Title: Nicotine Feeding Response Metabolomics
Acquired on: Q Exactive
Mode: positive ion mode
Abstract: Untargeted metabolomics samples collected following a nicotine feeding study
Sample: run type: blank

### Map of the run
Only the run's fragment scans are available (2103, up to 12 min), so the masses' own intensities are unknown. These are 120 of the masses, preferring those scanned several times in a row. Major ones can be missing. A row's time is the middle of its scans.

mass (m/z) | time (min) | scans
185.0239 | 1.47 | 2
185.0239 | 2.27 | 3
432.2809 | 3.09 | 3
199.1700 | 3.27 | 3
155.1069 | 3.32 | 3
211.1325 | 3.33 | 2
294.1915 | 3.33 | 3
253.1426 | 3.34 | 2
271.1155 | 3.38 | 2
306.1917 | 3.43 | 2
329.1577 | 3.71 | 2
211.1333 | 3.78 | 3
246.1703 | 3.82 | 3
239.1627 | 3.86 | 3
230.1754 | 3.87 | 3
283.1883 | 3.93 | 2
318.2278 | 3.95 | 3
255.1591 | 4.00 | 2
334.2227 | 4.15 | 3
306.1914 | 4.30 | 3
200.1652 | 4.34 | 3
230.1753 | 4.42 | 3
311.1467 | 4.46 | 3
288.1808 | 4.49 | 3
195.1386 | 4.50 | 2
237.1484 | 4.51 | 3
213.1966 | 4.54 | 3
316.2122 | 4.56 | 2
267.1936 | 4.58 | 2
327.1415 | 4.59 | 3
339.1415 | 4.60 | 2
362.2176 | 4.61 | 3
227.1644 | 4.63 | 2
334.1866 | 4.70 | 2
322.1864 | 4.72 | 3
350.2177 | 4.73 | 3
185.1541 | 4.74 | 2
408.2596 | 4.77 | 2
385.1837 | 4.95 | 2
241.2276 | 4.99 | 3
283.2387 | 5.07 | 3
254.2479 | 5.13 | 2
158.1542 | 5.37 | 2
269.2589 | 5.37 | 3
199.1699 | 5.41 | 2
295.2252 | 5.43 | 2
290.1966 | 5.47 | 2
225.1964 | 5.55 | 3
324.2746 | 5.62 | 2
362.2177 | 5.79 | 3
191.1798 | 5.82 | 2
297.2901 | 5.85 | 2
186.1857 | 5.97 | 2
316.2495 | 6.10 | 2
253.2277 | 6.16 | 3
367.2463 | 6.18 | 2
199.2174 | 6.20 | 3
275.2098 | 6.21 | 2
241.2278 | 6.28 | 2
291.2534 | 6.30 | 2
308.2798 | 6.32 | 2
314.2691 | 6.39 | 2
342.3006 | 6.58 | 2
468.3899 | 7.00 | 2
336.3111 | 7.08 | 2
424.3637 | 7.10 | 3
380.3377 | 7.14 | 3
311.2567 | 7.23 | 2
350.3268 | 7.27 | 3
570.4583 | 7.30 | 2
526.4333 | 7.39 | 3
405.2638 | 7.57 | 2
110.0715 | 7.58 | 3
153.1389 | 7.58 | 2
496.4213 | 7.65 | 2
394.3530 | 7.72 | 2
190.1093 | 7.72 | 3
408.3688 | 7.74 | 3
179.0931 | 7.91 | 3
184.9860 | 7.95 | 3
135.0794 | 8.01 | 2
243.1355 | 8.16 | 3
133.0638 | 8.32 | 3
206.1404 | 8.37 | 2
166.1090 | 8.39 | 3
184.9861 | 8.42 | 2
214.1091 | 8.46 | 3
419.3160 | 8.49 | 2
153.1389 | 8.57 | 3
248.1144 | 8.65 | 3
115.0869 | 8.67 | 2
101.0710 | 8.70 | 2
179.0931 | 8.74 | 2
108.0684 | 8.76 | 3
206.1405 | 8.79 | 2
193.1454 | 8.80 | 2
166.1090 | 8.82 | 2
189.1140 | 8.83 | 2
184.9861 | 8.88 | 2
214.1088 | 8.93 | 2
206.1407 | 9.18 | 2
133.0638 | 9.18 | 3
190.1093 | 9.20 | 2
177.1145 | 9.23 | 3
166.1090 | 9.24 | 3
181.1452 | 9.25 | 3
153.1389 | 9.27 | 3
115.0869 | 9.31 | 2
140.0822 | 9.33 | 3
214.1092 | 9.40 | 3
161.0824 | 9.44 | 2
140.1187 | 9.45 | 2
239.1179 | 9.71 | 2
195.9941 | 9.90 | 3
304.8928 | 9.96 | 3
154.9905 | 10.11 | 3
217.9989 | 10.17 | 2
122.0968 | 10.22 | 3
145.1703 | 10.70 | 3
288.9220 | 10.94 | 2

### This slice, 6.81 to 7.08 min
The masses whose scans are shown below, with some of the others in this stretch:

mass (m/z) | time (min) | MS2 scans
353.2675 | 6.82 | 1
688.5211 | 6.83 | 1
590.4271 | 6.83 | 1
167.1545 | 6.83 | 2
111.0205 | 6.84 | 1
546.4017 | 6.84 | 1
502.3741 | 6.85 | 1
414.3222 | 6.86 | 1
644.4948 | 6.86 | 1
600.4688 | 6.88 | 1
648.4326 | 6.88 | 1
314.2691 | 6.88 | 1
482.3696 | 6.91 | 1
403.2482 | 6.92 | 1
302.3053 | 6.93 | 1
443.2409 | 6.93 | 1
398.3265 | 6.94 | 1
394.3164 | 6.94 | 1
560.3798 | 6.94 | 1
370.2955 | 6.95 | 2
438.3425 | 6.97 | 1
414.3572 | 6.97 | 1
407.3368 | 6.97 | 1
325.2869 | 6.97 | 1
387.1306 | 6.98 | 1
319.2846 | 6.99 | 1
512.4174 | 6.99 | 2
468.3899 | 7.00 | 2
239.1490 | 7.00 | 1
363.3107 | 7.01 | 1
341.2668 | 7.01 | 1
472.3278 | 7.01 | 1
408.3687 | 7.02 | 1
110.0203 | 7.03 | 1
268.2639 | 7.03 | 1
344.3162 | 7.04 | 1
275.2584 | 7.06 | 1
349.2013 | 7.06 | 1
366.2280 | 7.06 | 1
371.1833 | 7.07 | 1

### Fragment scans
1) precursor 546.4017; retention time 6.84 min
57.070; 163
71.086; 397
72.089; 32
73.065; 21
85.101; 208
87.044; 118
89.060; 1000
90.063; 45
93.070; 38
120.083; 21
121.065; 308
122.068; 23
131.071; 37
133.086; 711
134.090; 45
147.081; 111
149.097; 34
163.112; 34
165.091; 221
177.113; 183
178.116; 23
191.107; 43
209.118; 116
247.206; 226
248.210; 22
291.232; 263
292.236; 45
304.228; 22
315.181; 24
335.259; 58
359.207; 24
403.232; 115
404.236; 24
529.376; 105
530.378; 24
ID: Tentatively CCCCCCCCCc1ccc(OCCOCCOCCOCCOCCOCCOCCO)cc1 or a related isomer (C29H52O8, [M+NH4]+).
Possible structures for C29H52O8 [M+NH4]+ (probability):
  CCCCCCCCCc1ccc(OCCOCCOCCOCCOCCOCCOCCO)cc1 0.22
  CCCCCCC(C)(C)c1ccc(OCCOCCOCCOCCOCCOCCOCCO)cc1 0.18
  other 0.60
Fragment ions:
  529.376: C29H53O8+ (NH3 lost)
  403.232: C20H35O8+
  291.232: C19H31O2+
  247.206: C17H27O+
  209.118: C12H17O3+
  191.107: C12H15O2+
  165.091: C10H13O2+
  147.081: C10H11O+
  121.065: C8H9O+
  87.044: C4H7O2+
  85.101: C6H13+
  71.086: C5H11+
  57.070: C4H9+

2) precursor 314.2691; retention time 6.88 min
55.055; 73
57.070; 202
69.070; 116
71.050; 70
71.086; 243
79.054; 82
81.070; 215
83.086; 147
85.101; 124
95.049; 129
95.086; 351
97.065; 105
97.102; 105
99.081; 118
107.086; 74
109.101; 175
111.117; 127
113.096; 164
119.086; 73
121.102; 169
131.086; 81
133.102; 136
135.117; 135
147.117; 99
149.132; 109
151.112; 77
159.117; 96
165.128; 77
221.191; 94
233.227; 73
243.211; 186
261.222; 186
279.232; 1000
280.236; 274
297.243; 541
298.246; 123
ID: Ion C18H36NO3+, likely [M+NH4]+ of C18H32O3; structure open.
Fragment ions:
  297.243: C18H33O3+ (NH3 lost)
  279.232: C18H31O2+ (H2O + NH3 lost)
  261.222: C18H29O+ (2 H2O + NH3 lost)
  243.211: C18H27+
  233.227: C17H29+
  221.191: C15H25O+
  165.128: C11H17O+
  159.117: C12H15+
  151.112: C10H15O+
  149.132: C11H17+
  147.117: C11H15+
  135.117: C10H15+
  133.102: C10H13+
  131.086: C10H11+
  121.102: C9H13+
  119.086: C9H11+
  113.096: C7H13O+
  111.117: C8H15+
  109.101: C8H13+
  107.086: C8H11+
  99.081: C6H11O+
  97.102: C7H13+
  97.065: C6H9O+
  95.086: C7H11+
  95.049: C6H7O+
  85.101: C6H13+
  83.086: C6H11+
  81.070: C6H9+
  79.054: C6H7+
  71.086: C5H11+
  71.050: C4H7O+
  69.070: C5H9+
  57.070: C4H9+
  55.055: C4H7+

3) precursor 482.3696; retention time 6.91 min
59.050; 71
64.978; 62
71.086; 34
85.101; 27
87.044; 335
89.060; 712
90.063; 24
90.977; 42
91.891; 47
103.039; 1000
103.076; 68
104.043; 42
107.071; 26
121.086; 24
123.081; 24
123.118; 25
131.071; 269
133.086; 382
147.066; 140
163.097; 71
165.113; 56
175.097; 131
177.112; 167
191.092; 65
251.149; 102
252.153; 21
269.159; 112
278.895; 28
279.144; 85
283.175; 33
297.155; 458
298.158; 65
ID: Ion C24H52NO8+, likely [M+NH4]+ of C24H48O8; structure open. Class: Carboxylic acids and derivatives.
Fragment ions:
  297.155: C12H25O8+
  269.159: C11H25O7+
  251.149: C11H23O6+
  191.092: C8H15O5+
  177.112: C8H17O4+
  175.097: C8H15O4+
  165.113: C7H17O4+
  163.097: C7H15O4+
  147.066: C6H11O4+
  133.086: C6H13O3+
  131.071: C6H11O3+
  103.076: C5H11O2+
  103.039: C4H7O3+
  89.060: C4H9O2+
  87.044: C4H7O2+
  59.050: C3H7O+

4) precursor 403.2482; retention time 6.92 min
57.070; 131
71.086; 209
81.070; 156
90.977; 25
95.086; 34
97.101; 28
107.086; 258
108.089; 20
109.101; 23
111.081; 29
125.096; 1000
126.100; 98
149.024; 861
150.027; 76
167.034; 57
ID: Ion C24H35O5+, likely [M+H]+ of C24H34O5; structure open. Class: Benzene and substituted derivatives.
Fragment ions:
  167.034: C8H7O4+
  149.024: C8H5O3+
  125.096: C8H13O+
  107.086: C8H11+
  81.070: C6H9+
  71.086: C5H11+
  57.070: C4H9+

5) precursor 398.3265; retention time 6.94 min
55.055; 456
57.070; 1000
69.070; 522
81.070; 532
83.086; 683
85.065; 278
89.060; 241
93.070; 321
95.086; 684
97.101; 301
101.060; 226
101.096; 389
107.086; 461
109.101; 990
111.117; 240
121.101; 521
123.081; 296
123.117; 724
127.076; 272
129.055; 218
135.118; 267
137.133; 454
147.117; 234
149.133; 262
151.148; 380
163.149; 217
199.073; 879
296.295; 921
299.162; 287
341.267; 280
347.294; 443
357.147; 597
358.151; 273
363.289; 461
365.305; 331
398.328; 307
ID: Tentative composition C23H44NO4+.
Fragment ions:
  398.328: C23H44NO4+ precursor
  363.289: C23H39O3+ (H2O + NH3 lost)
  296.295: C19H38NO+
  163.149: C12H19+
  151.148: C11H19+
  149.133: C11H17+
  147.117: C11H15+
  137.133: C10H17+
  135.118: C10H15+
  129.055: C6H9O3+
  127.076: C7H11O2+
  123.117: C9H15+
  123.081: C8H11O+
  121.101: C9H13+
  111.117: C8H15+
  109.101: C8H13+
  107.086: C8H11+
  101.096: C6H13O+
  101.060: C5H9O2+
  97.101: C7H13+
  95.086: C7H11+
  93.070: C7H9+
  85.065: C5H9O+
  83.086: C6H11+
  81.070: C6H9+
  69.070: C5H9+
  57.070: C4H9+
  55.055: C4H7+

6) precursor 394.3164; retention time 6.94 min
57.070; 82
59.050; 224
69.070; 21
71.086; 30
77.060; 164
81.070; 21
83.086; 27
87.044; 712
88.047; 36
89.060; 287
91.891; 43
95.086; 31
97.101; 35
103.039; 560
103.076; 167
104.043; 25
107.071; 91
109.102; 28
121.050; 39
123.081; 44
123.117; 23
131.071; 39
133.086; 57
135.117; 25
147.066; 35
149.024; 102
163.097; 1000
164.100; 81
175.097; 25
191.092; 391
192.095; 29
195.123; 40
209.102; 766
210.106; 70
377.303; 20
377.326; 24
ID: Ion C20H44NO6+, likely [M+NH4]+ of C20H40O6; structure open.
Possible structures for C20H40O6 [M+NH4]+ (probability):
  CCCCCCCCCCCCOC(=O)COCCOCCOCCO (in silico) 0.10
  2-[2-[2-(2-dodecoxyethoxy)ethoxy]ethoxy]acetic acid, CCCCCCCCCCCCOCCOCCOCCOCC(=O)O 0.04
  other 0.86
Fragment ions:
  209.102: C8H17O6+
  195.123: C8H19O5+
  191.092: C8H15O5+
  163.097: C7H15O4+
  133.086: C6H13O3+
  123.081: C8H11O+
  107.071: C4H11O3+
  103.076: C5H11O2+
  103.039: C4H7O3+
  89.060: C4H9O2+
  87.044: C4H7O2+
  77.060: C3H9O2+
  59.050: C3H7O+
  57.070: C4H9+

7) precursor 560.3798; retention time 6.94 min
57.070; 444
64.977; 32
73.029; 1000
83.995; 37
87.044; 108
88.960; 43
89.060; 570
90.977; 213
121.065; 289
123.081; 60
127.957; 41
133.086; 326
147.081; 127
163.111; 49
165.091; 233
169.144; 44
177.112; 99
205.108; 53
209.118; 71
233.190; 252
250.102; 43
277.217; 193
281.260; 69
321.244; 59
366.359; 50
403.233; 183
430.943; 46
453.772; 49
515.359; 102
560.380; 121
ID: Ion C29H54NO9+, likely [M+NH4]+ of C29H50O9; structure open. Class: Benzene and substituted derivatives.
Possible structures for C29H50O9 [M+NH4]+ (probability):
  CC(C)(C)CC(C)(C)c1ccc(OCCOCCOCCOCCOCCOCCOCCOC=O)cc1 (in silico) 0.16
  other 0.84
Fragment ions:
  560.380: C29H54NO9+ precursor
  515.359: C28H51O8+ (CH3NO lost)
  403.233: C20H35O8+
  321.244: C20H33O3+
  277.217: C18H29O2+
  233.190: C16H25O+
  209.118: C12H17O3+
  205.108: C9H17O5+
  177.112: C8H17O4+
  165.091: C10H13O2+
  163.111: C11H15O+
  147.081: C10H11O+
  133.086: C6H13O3+
  123.081: C8H11O+
  121.065: C8H9O+
  89.060: C4H9O2+
  87.044: C4H7O2+
  73.029: C3H5O2+
  57.070: C4H9+

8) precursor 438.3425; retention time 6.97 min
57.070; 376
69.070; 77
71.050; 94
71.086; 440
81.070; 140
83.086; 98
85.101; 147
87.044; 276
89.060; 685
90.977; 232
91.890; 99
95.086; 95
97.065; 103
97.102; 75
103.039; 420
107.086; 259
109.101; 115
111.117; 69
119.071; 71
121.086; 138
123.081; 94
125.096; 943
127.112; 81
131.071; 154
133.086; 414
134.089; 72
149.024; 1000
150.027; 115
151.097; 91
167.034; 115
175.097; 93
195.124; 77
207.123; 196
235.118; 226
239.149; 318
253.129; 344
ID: Tentative composition C22H48NO7+.
Possible structures for C22H44O7 [M+NH4]+ (probability):
  3,6,9,12,15-Pentaoxaheptacosanoicacid, CCCCCCCCCCCCOCCOCCOCCOCCOCC(=O)O 0.17
  CCCCCCCCCCCCOC(=O)COCCOCCOCCOCCO (in silico) 0.07
  other 0.76
Fragment ions:
  253.129: C10H21O7+
  239.149: C10H23O6+
  235.118: C10H19O6+
  207.123: C9H19O5+
  195.124: C8H19O5+
  175.097: C8H15O4+
  151.097: C6H15O4+
  133.086: C6H13O3+
  131.071: C6H11O3+
  127.112: C8H15O+
  125.096: C8H13O+
  123.081: C8H11O+
  121.086: C5H13O3+
  119.071: C5H11O3+
  111.117: C8H15+
  109.101: C8H13+
  107.086: C8H11+
  103.039: C4H7O3+
  97.102: C7H13+
  97.065: C6H9O+
  95.086: C7H11+
  89.060: C4H9O2+
  87.044: C4H7O2+
  85.101: C6H13+
  83.086: C6H11+
  81.070: C6H9+
  71.086: C5H11+
  71.050: C4H7O+
  69.070: C5H9+
  57.070: C4H9+

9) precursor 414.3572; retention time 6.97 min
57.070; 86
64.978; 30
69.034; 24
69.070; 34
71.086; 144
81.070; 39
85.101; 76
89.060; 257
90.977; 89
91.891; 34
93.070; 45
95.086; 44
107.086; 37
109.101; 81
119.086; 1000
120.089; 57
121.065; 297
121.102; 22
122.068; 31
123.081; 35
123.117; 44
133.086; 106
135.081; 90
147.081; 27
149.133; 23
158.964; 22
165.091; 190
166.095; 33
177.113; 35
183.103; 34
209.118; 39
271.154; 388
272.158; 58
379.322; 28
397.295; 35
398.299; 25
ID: Tentative composition C24H48NO4+.
Fragment ions:
  165.091: C10H13O2+
  135.081: C9H11O+
  123.117: C9H15+
  121.065: C8H9O+
  119.086: C9H11+
  109.101: C8H13+
  95.086: C7H11+
  93.070: C7H9+
  85.101: C6H13+
  71.086: C5H11+
  57.070: C4H9+

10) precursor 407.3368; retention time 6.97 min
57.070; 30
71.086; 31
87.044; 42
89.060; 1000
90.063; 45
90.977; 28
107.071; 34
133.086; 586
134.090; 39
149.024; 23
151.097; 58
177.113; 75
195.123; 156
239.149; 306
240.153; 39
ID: Tentative: Laureth-5 (C22H46O6, [M+H]+), CCCCCCCCCCCCOCCOCCOCCOCCOCCO, or a close isomer. Chain isomers are possible. (Organooxygen compounds).
Fragment ions:
  239.149: C10H23O6+
  195.123: C8H19O5+
  151.097: C6H15O4+
  71.086: C5H11+
  57.070: C4H9+

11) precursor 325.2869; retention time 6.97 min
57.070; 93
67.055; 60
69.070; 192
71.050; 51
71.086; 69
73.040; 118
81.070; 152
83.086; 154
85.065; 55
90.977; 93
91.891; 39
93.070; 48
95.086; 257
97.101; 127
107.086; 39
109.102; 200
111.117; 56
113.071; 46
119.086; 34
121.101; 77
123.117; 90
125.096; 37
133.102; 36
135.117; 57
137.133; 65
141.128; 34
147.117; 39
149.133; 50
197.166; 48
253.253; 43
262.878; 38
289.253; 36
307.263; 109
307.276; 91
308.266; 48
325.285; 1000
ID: Neutral losses: H2O to 307.276. Low-mass fragments fit 149.133 C11H17+, 147.117 C11H15+, 141.128 C9H17O+, 137.133 C10H17+, 135.117 C10H15+, 133.102 C10H13+, 125.096 C8H13O+, 123.117 C9H15+, 121.101 C9H13+, 119.086 C9H11+, 113.071 C5H9N2O+, 111.117 C8H15+, 109.102 C8H13+, 107.086 C8H11+, 97.101 C7H13+, 95.086 C7H11+, 93.070 C7H9+, 85.065 C5H9O+, 83.086 C6H11+, 81.070 C6H9+, 73.040 C2H5N2O+, 71.086 C5H11+, 71.050 C4H7O+, 69.070 C5H9+, 67.055 C5H7+, 57.070 C4H9+. Formula candidates: C22H38Na+ 0.11. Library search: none.

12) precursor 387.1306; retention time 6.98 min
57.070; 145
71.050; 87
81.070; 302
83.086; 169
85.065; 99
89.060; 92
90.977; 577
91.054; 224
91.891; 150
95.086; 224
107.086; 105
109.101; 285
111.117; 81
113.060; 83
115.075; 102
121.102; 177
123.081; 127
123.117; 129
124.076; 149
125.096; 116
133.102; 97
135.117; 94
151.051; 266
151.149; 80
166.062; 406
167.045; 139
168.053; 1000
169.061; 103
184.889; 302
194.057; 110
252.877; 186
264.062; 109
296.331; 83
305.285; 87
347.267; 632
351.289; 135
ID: Low-mass fragments fit 169.061 C7H9N2O3+, 151.149 C11H19+, 135.117 C10H15+, 133.102 C10H13+, 125.096 C8H13O+, 124.076 C7H10NO+, 123.117 C9H15+, 123.081 C8H11O+, 121.102 C9H13+, 115.075 C6H11O2+, 113.060 C6H9O2+, 111.117 C8H15+, 109.101 C8H13+, 107.086 C8H11+, 95.086 C7H11+, 91.054 C7H7+, 89.060 C4H9O2+, 85.065 C5H9O+, 83.086 C6H11+, 81.070 C6H9+, 71.050 C4H7O+, 57.070 C4H9+. No confident formula. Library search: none.

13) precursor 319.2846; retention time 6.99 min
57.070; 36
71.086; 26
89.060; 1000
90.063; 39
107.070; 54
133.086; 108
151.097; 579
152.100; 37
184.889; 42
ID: Level 2: Triethylene Glycol Monododecyl Ether | C18H38O4 | [M+H]+ | CCCCCCCCCCCCOCCOCCOCCO Branching and double-bond position are not determined by this spectrum.
Fragment ions:
  151.097: C6H15O4+
  107.070: C4H11O3+
  71.086: C5H11+
  57.070: C4H9+

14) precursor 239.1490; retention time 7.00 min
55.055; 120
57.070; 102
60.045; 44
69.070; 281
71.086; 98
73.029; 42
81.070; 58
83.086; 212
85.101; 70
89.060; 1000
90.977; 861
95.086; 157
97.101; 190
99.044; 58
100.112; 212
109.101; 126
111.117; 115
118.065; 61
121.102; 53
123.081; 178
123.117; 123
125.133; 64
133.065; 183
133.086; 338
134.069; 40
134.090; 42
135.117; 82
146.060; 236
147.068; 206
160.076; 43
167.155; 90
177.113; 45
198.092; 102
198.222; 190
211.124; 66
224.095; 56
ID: Tentative composition C10H23O6+.
Possible structures for C10H22O6 [M+H]+ (probability):
  pentaethylene glycol, OCCOCCOCCOCCOCCO 0.43
  other 0.57
Fragment ions:
  177.113: C8H17O4+ (C2H6O2 lost)
  133.086: C6H13O3+
  125.133: C9H17+
  123.117: C9H15+
  123.081: C8H11O+
  121.102: C9H13+
  111.117: C8H15+
  109.101: C8H13+
  99.044: C5H7O2+
  97.101: C7H13+
  95.086: C7H11+
  89.060: C4H9O2+
  85.101: C6H13+
  83.086: C6H11+
  81.070: C6H9+
  73.029: C3H5O2+
  71.086: C5H11+
  69.070: C5H9+
  57.070: C4H9+
  55.055: C4H7+

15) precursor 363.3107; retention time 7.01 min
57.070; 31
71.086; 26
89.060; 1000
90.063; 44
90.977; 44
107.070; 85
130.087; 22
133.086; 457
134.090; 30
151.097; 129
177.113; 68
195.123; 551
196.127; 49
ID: Ion C20H43O5+, likely [M+H]+ of C20H42O5; structure open. Class: Organooxygen compounds.
Fragment ions:
  195.123: C8H19O5+
  151.097: C6H15O4+
  107.070: C4H11O3+

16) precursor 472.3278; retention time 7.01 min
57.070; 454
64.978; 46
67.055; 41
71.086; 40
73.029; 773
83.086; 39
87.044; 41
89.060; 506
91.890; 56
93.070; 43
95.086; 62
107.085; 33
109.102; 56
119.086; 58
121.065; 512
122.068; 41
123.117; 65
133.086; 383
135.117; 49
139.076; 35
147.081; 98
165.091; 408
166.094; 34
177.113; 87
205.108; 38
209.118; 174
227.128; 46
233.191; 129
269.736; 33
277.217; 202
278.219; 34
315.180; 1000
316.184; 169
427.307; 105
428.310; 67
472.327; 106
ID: Ion C25H46NO7+, likely [M+NH4]+ of C25H42O7; structure open. Class: Benzene and substituted derivatives.
Possible structures for C25H42O7 [M+NH4]+ (probability):
  CC(C)(C)CC(C)(C)c1ccc(OCCOCCOCCOCCOCCOC=O)cc1 (in silico) 0.17
  other 0.83
Fragment ions:
  472.327: C25H46NO7+ precursor
  427.307: C24H43O6+ (CH3NO lost)
  315.180: C16H27O6+
  277.217: C18H29O2+
  233.191: C16H25O+
  227.128: C12H19O4+
  209.118: C12H17O3+
  165.091: C10H13O2+
  147.081: C10H11O+
  135.117: C10H15+
  123.117: C9H15+
  121.065: C8H9O+
  119.086: C9H11+
  109.102: C8H13+
  95.086: C7H11+
  93.070: C7H9+
  87.044: C4H7O2+
  73.029: C3H5O2+
  71.086: C5H11+
  67.055: C5H7+
  57.070: C4H9+

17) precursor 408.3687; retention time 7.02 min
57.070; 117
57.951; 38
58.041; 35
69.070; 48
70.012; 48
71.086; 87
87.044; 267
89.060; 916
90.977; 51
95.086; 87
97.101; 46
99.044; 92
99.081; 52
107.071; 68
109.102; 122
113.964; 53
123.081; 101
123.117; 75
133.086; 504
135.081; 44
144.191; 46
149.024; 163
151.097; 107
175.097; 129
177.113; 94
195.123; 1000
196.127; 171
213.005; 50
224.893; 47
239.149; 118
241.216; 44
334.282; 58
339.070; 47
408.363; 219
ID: Tentatively 2-[2-[2-(2-tetradecoxyethoxy)ethoxy]ethoxy]ethanol, CCCCCCCCCCCCCCOCCOCCOCCOCCO or a related isomer (C22H46O5, [M+NH4]+). Class: Organooxygen compounds.
Fragment ions:
  195.123: C8H19O5+
  175.097: C8H15O4+
  151.097: C6H15O4+
  135.081: C9H11O+
  123.117: C9H15+
  123.081: C8H11O+
  109.102: C8H13+
  107.071: C4H11O3+
  99.081: C6H11O+
  99.044: C5H7O2+
  97.101: C7H13+
  95.086: C7H11+
  87.044: C4H7O2+
  71.086: C5H11+
  69.070: C5H9+
  57.070: C4H9+

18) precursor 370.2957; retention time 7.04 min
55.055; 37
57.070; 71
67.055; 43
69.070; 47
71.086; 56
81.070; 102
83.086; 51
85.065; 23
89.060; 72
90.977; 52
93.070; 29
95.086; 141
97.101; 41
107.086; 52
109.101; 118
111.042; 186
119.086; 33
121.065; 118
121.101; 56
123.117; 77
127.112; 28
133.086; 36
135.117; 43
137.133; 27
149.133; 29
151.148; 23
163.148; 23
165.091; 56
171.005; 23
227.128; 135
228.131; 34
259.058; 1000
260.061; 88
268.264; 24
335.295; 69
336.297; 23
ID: Tentative composition C21H40NO4+. Some main peaks are unassigned, so the spectrum may be mixed.

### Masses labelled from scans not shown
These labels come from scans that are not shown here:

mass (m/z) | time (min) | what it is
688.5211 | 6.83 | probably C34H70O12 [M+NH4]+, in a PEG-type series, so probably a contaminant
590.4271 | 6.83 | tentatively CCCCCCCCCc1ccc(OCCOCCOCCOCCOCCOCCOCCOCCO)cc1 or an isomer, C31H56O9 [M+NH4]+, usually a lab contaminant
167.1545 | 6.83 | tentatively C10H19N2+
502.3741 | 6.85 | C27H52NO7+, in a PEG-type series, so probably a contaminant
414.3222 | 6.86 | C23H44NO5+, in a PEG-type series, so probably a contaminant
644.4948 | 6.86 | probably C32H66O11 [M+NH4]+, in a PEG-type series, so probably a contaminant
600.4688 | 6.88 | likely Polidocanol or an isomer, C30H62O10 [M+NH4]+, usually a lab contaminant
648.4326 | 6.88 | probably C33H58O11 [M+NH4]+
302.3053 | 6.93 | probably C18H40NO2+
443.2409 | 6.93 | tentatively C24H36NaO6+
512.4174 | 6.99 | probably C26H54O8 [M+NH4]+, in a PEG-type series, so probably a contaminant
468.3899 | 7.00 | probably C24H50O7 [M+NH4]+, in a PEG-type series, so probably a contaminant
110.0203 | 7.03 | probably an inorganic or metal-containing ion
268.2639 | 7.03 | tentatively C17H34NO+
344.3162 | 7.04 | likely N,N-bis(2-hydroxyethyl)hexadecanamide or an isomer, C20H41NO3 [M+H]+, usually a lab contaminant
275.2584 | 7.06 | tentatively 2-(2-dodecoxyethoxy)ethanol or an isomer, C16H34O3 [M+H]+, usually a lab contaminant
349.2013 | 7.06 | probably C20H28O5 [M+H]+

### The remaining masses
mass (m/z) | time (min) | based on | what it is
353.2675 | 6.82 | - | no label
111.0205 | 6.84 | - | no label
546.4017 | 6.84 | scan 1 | tentatively CCCCCCCCCc1ccc(OCCOCCOCCOCCOCCOCCOCCO)cc1 or an isomer, C29H52O8 [M+NH4]+, usually a lab contaminant
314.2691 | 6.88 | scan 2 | probably C18H32O3 [M+NH4]+
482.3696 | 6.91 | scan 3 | probably C24H48O8 [M+NH4]+
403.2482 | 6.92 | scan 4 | probably C24H34O5 [M+H]+
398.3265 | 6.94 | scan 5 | tentatively C23H44NO4+
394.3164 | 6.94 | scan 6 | probably C20H40O6 [M+NH4]+
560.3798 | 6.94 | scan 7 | probably C29H50O9 [M+NH4]+
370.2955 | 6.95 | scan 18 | tentatively C21H40NO4+ (the spectrum may be mixed), in a PEG-type series, so probably a contaminant
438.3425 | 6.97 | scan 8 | tentatively C22H48NO7+
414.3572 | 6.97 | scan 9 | tentatively C24H48NO4+
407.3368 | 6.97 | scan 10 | tentatively Laureth-5 or an isomer, C22H46O6 [M+H]+, usually a lab contaminant
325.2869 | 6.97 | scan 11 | no label
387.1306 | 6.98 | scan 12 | no label
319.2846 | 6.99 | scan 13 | putatively Triethylene Glycol Monododecyl Ether or an isomer, C18H38O4 [M+H]+, usually a lab contaminant
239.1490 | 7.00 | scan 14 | tentatively C10H23O6+
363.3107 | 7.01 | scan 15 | probably C20H42O5 [M+H]+
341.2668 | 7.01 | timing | probably [M+Na]+ of the molecule that gives 319.2846 (putatively Triethylene Glycol Monododecyl Ether or an isomer), usually a lab contaminant
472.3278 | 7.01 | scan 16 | probably C25H42O7 [M+NH4]+
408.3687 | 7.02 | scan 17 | tentatively 2-[2-[2-(2-tetradecoxyethoxy)ethoxy]ethoxy]ethanol or an isomer, C22H46O5 [M+NH4]+, usually a lab contaminant
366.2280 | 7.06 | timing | probably [M+NH4]+ of the molecule that gives 349.2013 (C20H28O5)
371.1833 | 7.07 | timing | probably [M+Na]+ of the molecule that gives 349.2013 (C20H28O5)

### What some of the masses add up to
- At 6.99 min, 2 masses probably come from one molecule, putatively Triethylene Glycol Monododecyl Ether or an isomer (C18H38O4), usually a lab contaminant: 319.2846 [M+H]+ and 341.2668 [M+Na]+.
- At 7.06 min, 3 masses probably come from one molecule, C20H28O5: 349.2013 [M+H]+, 371.1833 [M+Na]+ and 366.2280 [M+NH4]+.